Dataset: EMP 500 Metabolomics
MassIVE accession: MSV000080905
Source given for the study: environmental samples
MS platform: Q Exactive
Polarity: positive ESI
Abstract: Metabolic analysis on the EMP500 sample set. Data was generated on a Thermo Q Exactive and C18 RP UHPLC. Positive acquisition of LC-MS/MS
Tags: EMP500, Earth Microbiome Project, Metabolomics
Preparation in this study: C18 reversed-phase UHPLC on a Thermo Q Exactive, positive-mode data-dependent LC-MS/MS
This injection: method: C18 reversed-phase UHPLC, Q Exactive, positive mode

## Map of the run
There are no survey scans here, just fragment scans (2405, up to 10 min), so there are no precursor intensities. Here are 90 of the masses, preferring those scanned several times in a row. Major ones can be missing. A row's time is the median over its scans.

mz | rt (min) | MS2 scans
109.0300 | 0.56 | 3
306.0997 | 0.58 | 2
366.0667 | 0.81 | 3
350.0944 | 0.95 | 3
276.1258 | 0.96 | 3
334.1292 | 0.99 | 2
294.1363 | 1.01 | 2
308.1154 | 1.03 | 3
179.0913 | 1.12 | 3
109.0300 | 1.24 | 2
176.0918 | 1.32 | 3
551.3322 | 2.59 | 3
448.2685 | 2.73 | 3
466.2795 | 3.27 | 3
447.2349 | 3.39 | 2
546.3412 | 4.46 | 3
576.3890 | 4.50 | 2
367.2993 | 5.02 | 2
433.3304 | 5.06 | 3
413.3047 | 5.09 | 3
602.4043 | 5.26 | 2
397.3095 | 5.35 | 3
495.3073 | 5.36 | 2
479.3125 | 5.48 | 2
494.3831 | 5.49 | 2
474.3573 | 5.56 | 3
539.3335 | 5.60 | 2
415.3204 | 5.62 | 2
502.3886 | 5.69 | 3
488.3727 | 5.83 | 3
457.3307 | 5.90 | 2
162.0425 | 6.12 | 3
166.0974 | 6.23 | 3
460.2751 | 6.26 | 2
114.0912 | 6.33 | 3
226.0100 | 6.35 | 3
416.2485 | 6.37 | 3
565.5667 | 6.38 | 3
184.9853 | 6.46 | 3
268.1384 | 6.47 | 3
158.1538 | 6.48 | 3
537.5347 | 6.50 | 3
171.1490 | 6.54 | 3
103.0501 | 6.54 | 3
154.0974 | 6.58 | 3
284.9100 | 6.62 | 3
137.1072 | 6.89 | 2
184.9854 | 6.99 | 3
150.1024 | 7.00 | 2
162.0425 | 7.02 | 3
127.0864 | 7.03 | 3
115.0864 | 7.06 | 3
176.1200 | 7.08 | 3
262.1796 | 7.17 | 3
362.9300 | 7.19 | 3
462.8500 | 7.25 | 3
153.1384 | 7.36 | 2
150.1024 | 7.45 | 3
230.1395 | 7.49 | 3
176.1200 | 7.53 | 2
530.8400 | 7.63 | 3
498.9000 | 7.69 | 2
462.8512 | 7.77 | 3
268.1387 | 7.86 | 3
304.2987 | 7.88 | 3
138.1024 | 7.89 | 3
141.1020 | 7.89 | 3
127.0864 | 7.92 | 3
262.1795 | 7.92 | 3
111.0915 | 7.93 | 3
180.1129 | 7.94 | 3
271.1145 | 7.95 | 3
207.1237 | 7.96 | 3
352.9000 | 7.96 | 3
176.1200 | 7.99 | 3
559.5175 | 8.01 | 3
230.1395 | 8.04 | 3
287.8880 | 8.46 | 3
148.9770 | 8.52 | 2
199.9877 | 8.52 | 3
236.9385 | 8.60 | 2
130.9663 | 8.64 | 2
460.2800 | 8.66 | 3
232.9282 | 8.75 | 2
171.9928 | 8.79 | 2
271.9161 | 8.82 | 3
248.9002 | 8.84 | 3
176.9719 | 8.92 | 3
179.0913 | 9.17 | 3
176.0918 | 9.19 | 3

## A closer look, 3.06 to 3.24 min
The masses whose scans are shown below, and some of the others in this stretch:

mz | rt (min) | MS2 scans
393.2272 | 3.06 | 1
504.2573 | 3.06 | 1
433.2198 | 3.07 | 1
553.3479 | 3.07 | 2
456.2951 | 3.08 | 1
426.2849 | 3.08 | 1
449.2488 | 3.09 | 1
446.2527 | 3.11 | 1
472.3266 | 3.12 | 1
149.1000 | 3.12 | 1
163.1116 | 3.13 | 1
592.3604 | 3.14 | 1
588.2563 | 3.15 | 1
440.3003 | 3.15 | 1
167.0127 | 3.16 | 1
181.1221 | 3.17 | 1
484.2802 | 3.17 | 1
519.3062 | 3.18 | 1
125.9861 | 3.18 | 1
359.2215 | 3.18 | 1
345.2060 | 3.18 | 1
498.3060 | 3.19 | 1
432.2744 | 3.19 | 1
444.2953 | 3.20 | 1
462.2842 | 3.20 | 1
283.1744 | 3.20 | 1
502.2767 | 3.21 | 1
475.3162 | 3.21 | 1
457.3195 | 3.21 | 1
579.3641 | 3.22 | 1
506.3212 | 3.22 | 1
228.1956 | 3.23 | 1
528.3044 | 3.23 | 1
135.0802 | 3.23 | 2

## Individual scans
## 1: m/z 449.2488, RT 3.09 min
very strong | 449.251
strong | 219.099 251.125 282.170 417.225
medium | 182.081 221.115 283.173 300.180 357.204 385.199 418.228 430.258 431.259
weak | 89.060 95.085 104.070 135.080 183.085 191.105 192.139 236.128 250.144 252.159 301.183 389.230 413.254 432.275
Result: Best ion formula, uncertain: C20H37N2O9+. Another ion of the same compound would help confirm this.
Peak formulas, by exact mass:
- 135.080 C9H11O+
- 182.081 C9H12NO3+
- 192.139 C12H18NO+
- 282.170 C15H24NO4+
- 300.180 C15H26NO5+
- 385.199 C18H29N2O7+
- 389.230 C18H33N2O7+ (loss of C2H4O2)
- 417.225 C19H33N2O8+ (loss of CH4O)
- 449.251 C20H37N2O9+ precursor

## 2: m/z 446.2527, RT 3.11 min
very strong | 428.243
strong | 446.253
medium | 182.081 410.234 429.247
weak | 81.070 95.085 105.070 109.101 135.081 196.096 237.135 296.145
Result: Best ion formula, uncertain: C25H36NO6+.
Peak formulas, by exact mass:
- 182.081 C9H12NO3+
- 410.234 C25H32NO4+ (loss of 2 H2O)
- 428.243 C25H34NO5+ (loss of H2O)
- 446.253 C25H36NO6+ precursor

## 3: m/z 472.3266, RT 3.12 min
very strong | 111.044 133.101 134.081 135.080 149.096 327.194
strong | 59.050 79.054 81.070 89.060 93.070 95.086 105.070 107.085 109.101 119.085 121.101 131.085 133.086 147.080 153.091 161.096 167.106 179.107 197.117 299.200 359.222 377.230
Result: Best ion formula, uncertain: C25H46NO7+. Another ion of the same compound would help confirm this.
Peak formulas, by exact mass:
- 59.050 C3H7O+
- 79.054 C6H7+
- 81.070 C6H9+
- 93.070 C7H9+
- 95.086 C7H11+
- 105.070 C8H9+
- 107.085 C8H11+
- 109.101 C8H13+
- 111.044 C6H7O2+
- 119.085 C9H11+
- 121.101 C9H13+
- 131.085 C10H11+
- 133.101 C10H13+
- 134.081 C5H12NO3+
- 135.080 C9H11O+
- 147.080 C10H11O+
- 149.096 C10H13O+
- 153.091 C9H13O2+
- 161.096 C11H13O+
- 167.106 C10H15O2+
- 179.107 C11H15O2+
- 197.117 C11H17O3+
- 359.222 C22H31O4+
- 377.230 C22H33O5+

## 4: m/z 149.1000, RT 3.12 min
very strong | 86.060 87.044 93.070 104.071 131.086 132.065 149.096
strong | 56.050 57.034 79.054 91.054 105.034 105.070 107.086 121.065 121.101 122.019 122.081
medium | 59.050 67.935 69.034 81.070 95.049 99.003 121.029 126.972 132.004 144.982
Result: By mass alone: 59.050 C3H7O+. Formula: undetermined. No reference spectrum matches.

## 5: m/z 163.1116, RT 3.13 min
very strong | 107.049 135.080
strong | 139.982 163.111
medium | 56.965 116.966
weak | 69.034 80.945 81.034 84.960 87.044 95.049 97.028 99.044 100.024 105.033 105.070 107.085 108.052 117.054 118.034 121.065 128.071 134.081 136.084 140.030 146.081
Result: Composition C11H15O+; not identified further.
Peak formulas, by exact mass:
- 107.049 C7H7O+ (loss of C4H8)
- 135.080 C9H11O+ (loss of C2H4)
- 163.111 C11H15O+ precursor

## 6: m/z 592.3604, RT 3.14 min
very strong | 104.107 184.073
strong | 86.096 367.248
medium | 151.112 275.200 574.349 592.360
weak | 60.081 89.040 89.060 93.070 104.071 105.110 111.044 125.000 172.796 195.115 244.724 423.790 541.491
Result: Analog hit: LPC 20:3 | [M+H]+ | delta +46.0055 | +CH2O2. 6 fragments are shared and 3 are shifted. Likely C29H54NO9P, observed as [M+H]+. The formula is firmer than the structure.
Peak formulas, by exact mass:
- 60.081 C3H10N+
- 86.096 C5H12N+
- 89.060 C4H9O2+
- 104.107 C5H14NO+
- 125.000 C2H6O4P+
- 151.112 C10H15O+
- 184.073 C5H15NO4P+
- 574.349 C29H53NO8P+ (loss of H2O)
- 592.360 C29H55NO9P+ precursor

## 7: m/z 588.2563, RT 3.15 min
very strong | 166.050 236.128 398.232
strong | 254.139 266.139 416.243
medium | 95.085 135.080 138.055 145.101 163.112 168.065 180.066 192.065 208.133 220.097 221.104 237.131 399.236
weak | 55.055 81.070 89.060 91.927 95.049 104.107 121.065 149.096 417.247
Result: By mass alone: 163.112 C11H15O+, 95.085 C7H11+. Formula candidates: C27H43NO11P+, score 0.39. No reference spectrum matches.

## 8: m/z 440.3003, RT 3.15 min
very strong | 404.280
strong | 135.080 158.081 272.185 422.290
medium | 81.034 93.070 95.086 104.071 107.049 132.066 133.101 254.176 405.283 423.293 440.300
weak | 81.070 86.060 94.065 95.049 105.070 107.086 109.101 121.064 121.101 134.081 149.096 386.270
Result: Ion C24H42NO6+, likely [M+H]+ of C24H41NO6; structure open.
Peak formulas, by exact mass:
- 81.034 C5H5O+
- 93.070 C7H9+
- 95.086 C7H11+
- 104.071 C4H10NO2+
- 107.049 C7H7O+
- 132.066 C5H10NO3+
- 133.101 C10H13+
- 135.080 C9H11O+
- 158.081 C7H12NO3+
- 254.176 C14H24NO3+
- 272.185 C14H26NO4+
- 404.280 C24H38NO4+ (loss of 2 H2O)
- 422.290 C24H40NO5+ (loss of H2O)
- 440.300 C24H42NO6+ precursor

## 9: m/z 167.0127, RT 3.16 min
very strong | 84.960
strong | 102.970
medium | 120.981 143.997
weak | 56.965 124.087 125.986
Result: Likely inorganic or metal-containing ion.

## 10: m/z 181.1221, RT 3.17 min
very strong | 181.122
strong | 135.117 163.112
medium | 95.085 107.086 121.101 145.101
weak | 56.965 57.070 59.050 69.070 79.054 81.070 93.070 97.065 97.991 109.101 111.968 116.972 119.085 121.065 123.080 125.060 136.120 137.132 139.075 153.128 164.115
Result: Neutral formula C11H16O2 ([M+H]+); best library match Dihydroactinidiolide, SMILES C1CCC2(C)OC(=O)C=C2C1(C)C. (Benzofurans).
Peak formulas, by exact mass:
- 57.070 C4H9+
- 59.050 C3H7O+
- 69.070 C5H9+
- 79.054 C6H7+
- 81.070 C6H9+
- 93.070 C7H9+ (loss of C4H8O2)
- 95.085 C7H11+ (loss of C4H6O2)
- 97.065 C6H9O+ (loss of C5H8O)
- 107.086 C8H11+ (loss of C3H6O2)
- 109.101 C8H13+ (loss of C3H4O2)
- 119.085 C9H11+ (loss of C2H6O2)
- 121.065 C8H9O+ (loss of C3H8O)
- 121.101 C9H13+ (loss of C2H4O2)
- 123.080 C8H11O+ (loss of C3H6O)
- 125.060 C7H9O2+ (loss of C4H8)
- 135.117 C10H15+ (loss of CH2O2)
- 137.132 C10H17+ (loss of CO2)
- 139.075 C8H11O2+ (loss of C3H6)
- 145.101 C11H13+ (loss of 2 H2O)
- 153.128 C10H17O+ (loss of CO)
- 163.112 C11H15O+ (loss of H2O)
- 181.122 C11H17O2+ precursor

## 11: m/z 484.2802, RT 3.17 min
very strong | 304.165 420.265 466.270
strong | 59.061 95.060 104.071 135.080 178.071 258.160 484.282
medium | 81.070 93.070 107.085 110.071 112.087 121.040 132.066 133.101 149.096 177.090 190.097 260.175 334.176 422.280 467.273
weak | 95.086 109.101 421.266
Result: Ion C27H38N3O5+, likely [M+H]+ of C27H37N3O5; structure open. Likely class: Carboxylic acids and derivatives.
Peak formulas, by exact mass:
- 59.061 C2H7N2+
- 81.070 C6H9+
- 93.070 C7H9+
- 95.060 C5H7N2+
- 104.071 C4H10NO2+
- 107.085 C8H11+
- 110.071 C5H8N3+
- 112.087 C5H10N3+
- 121.040 C6H5N2O+
- 132.066 C5H10NO3+
- 133.101 C10H13+
- 135.080 C9H11O+
- 149.096 C10H13O+
- 178.071 C6H12NO5+
- 190.097 C10H12N3O+
- 258.160 C15H20N3O+
- 260.175 C15H22N3O+
- 304.165 C16H22N3O3+
- 334.176 C17H24N3O4+
- 420.265 C26H34N3O2+ (loss of CH2O2 + H2O)
- 422.280 C26H36N3O2+ (loss of CH2O3)
- 466.270 C27H36N3O4+ (loss of H2O)
- 484.282 C27H38N3O5+ precursor

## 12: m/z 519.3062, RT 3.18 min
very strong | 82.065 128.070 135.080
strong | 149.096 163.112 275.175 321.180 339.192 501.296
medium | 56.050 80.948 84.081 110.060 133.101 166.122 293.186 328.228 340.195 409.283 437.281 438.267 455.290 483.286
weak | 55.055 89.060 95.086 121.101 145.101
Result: Ion C28H43N2O7+, likely [M+H]+ of C28H42N2O7; structure open.
Peak formulas, by exact mass:
- 56.050 C3H6N+
- 82.065 C5H8N+
- 84.081 C5H10N+
- 110.060 C6H8NO+
- 128.070 C6H10NO2+
- 133.101 C10H13+
- 135.080 C9H11O+
- 149.096 C10H13O+
- 163.112 C11H15O+
- 166.122 C10H16NO+
- 275.175 C16H23N2O2+
- 293.186 C16H25N2O3+
- 321.180 C17H25N2O4+
- 328.228 C21H30NO2+
- 339.192 C17H27N2O5+
- 437.281 C27H37N2O3+
- 455.290 C27H39N2O4+ (loss of CH2O2 + H2O)
- 483.286 C28H39N2O5+ (loss of 2 H2O)
- 501.296 C28H41N2O6+ (loss of H2O)

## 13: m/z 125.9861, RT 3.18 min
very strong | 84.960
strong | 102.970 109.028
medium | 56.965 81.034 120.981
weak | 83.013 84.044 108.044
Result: Likely calcium adduct ion: CaC3H4NO2+.

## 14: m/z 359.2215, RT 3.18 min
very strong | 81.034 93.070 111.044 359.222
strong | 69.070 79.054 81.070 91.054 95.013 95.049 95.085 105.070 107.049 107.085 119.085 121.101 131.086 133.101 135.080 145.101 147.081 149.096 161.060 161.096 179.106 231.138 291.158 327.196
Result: Composition C22H31O4+; not identified further.
Peak formulas, by exact mass:
- 69.070 C5H9+
- 79.054 C6H7+
- 81.034 C5H5O+
- 81.070 C6H9+
- 91.054 C7H7+
- 93.070 C7H9+
- 95.013 C5H3O2+
- 95.049 C6H7O+
- 95.085 C7H11+
- 105.070 C8H9+
- 107.049 C7H7O+
- 107.085 C8H11+
- 111.044 C6H7O2+
- 119.085 C9H11+
- 121.101 C9H13+
- 131.086 C10H11+
- 133.101 C10H13+
- 135.080 C9H11O+
- 145.101 C11H13+
- 147.081 C10H11O+
- 149.096 C10H13O+
- 161.060 C10H9O2+
- 161.096 C11H13O+
- 179.106 C11H15O2+
- 231.138 C15H19O2+
- 291.158 C17H23O4+ (loss of C5H8)
- 327.196 C21H27O3+ (loss of CH4O)
- 359.222 C22H31O4+ precursor

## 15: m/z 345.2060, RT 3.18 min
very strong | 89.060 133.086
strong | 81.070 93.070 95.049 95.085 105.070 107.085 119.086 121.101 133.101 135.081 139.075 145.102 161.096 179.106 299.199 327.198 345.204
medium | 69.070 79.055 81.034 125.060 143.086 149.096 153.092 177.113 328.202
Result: Ion C21H29O4+, likely [M+H]+ of C21H28O4; structure open.
Ranked candidates for C21H28O4 [M+H]+:
- 0.07 CC(=CCCC1=CC(=O)OC1)CCC=C(C)CCCC1=CCOC1=O (in silico)
- 0.04 CC(=CCCC1=CC(=O)OC1)CCC=C(C)CCCC1=CC(=O)OC1 (in silico)
- 0.89 not listed
Peak formulas, by exact mass:
- 69.070 C5H9+
- 79.055 C6H7+
- 81.034 C5H5O+
- 81.070 C6H9+
- 93.070 C7H9+
- 95.049 C6H7O+
- 95.085 C7H11+
- 105.070 C8H9+
- 107.085 C8H11+
- 119.086 C9H11+
- 121.101 C9H13+
- 125.060 C7H9O2+
- 133.101 C10H13+
- 135.081 C9H11O+
- 139.075 C8H11O2+
- 143.086 C11H11+
- 145.102 C11H13+
- 149.096 C10H13O+
- 161.096 C11H13O+
- 179.106 C11H15O2+
- 299.199 C20H27O2+ (loss of CH2O2)
- 345.204 C21H29O4+ precursor

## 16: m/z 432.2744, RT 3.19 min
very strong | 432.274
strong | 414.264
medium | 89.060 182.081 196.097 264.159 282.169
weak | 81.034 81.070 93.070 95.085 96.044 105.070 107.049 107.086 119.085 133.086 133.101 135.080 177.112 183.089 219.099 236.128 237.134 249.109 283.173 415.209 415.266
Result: Best ion formula, uncertain: C25H38NO5+.
Peak formulas, by exact mass:
- 81.034 C5H5O+
- 81.070 C6H9+
- 93.070 C7H9+
- 95.085 C7H11+
- 107.086 C8H11+
- 119.085 C9H11+
- 133.101 C10H13+
- 135.080 C9H11O+
- 182.081 C9H12NO3+
- 183.089 C9H13NO3+•
- 196.097 C10H14NO3+
- 264.159 C15H22NO3+
- 282.169 C15H24NO4+
- 414.264 C25H36NO4+ (loss of H2O)
- 432.274 C25H38NO5+ precursor

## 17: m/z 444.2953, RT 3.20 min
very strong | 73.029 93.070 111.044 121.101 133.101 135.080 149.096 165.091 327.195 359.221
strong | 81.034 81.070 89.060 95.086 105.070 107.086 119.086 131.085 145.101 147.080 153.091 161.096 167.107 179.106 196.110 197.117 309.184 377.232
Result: Best ion formula, uncertain: C23H42NO7+.
Peak formulas, by exact mass:
- 73.029 C3H5O2+
- 81.034 C5H5O+
- 81.070 C6H9+
- 89.060 C4H9O2+
- 93.070 C7H9+
- 95.086 C7H11+
- 105.070 C8H9+
- 107.086 C8H11+
- 111.044 C6H7O2+
- 119.086 C9H11+
- 121.101 C9H13+
- 131.085 C10H11+
- 133.101 C10H13+
- 135.080 C9H11O+
- 145.101 C11H13+
- 147.080 C10H11O+
- 149.096 C10H13O+
- 153.091 C9H13O2+
- 161.096 C11H13O+
- 165.091 C10H13O2+
- 167.107 C10H15O2+
- 179.106 C11H15O2+
- 196.110 C11H16O3+•
- 197.117 C11H17O3+
- 327.195 C21H27O3+
- 359.221 C22H31O4+
- 377.232 C22H33O5+

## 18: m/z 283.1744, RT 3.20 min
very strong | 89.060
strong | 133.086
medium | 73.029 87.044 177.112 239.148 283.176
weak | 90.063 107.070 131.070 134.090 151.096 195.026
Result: [M+H]+, C12H26O7, C(O)COCCOCCOCCOCCOCCO, Hexaethylene glycol [level 2]. Compound class: Organic oxygen compounds > Organooxygen compounds.
Peak formulas, by exact mass:
- 87.044 C4H7O2+
- 89.060 C4H9O2+ (piece *CCOCCO)
- 133.086 C6H13O3+ (piece *CCOCCOCCO)
- 151.096 C6H15O4+ (piece *OCCOCCOCCO)
- 177.112 C8H17O4+ (piece *CCOCCOCCOCCO)
- 239.148 C10H23O6+ (loss of C2H4O)
- 283.176 C12H27O7+ precursor

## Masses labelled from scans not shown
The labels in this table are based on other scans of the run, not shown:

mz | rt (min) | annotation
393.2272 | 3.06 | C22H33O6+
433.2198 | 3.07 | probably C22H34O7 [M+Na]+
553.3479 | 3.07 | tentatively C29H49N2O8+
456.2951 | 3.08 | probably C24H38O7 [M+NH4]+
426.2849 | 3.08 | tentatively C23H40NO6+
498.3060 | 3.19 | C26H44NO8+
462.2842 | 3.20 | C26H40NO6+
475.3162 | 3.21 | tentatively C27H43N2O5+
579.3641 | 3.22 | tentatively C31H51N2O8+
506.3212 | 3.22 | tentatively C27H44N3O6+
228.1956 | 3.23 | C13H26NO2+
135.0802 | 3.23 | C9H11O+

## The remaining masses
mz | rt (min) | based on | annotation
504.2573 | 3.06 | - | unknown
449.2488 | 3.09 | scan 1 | tentatively C20H37N2O9+
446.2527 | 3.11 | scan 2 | tentatively C25H36NO6+
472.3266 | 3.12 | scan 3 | tentatively C25H46NO7+
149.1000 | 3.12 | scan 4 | unknown
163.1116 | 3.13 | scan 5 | C11H15O+
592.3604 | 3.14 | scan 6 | probably C29H54NO9P [M+H]+
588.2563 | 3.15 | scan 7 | unknown
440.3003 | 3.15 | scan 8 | probably C24H41NO6 [M+H]+
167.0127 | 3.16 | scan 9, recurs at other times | probably an inorganic or metal-containing ion (perhaps background, or a peak's tail)
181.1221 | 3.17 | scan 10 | putatively Dihydroactinidiolide, C11H16O2 [M+H]+
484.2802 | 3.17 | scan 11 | probably C27H37N3O5 [M+H]+
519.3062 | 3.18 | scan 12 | probably C28H42N2O7 [M+H]+
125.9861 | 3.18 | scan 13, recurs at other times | probably a calcium adduct ion (perhaps background, or a peak's tail)
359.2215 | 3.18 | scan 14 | C22H31O4+
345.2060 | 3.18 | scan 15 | probably C21H28O4 [M+H]+
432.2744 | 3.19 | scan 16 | tentatively C25H38NO5+
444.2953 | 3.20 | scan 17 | tentatively C23H42NO7+
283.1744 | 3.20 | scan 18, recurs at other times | putatively Hexaethylene glycol, C12H26O7 [M+H]+, usually a lab contaminant (perhaps background, or a peak's tail)
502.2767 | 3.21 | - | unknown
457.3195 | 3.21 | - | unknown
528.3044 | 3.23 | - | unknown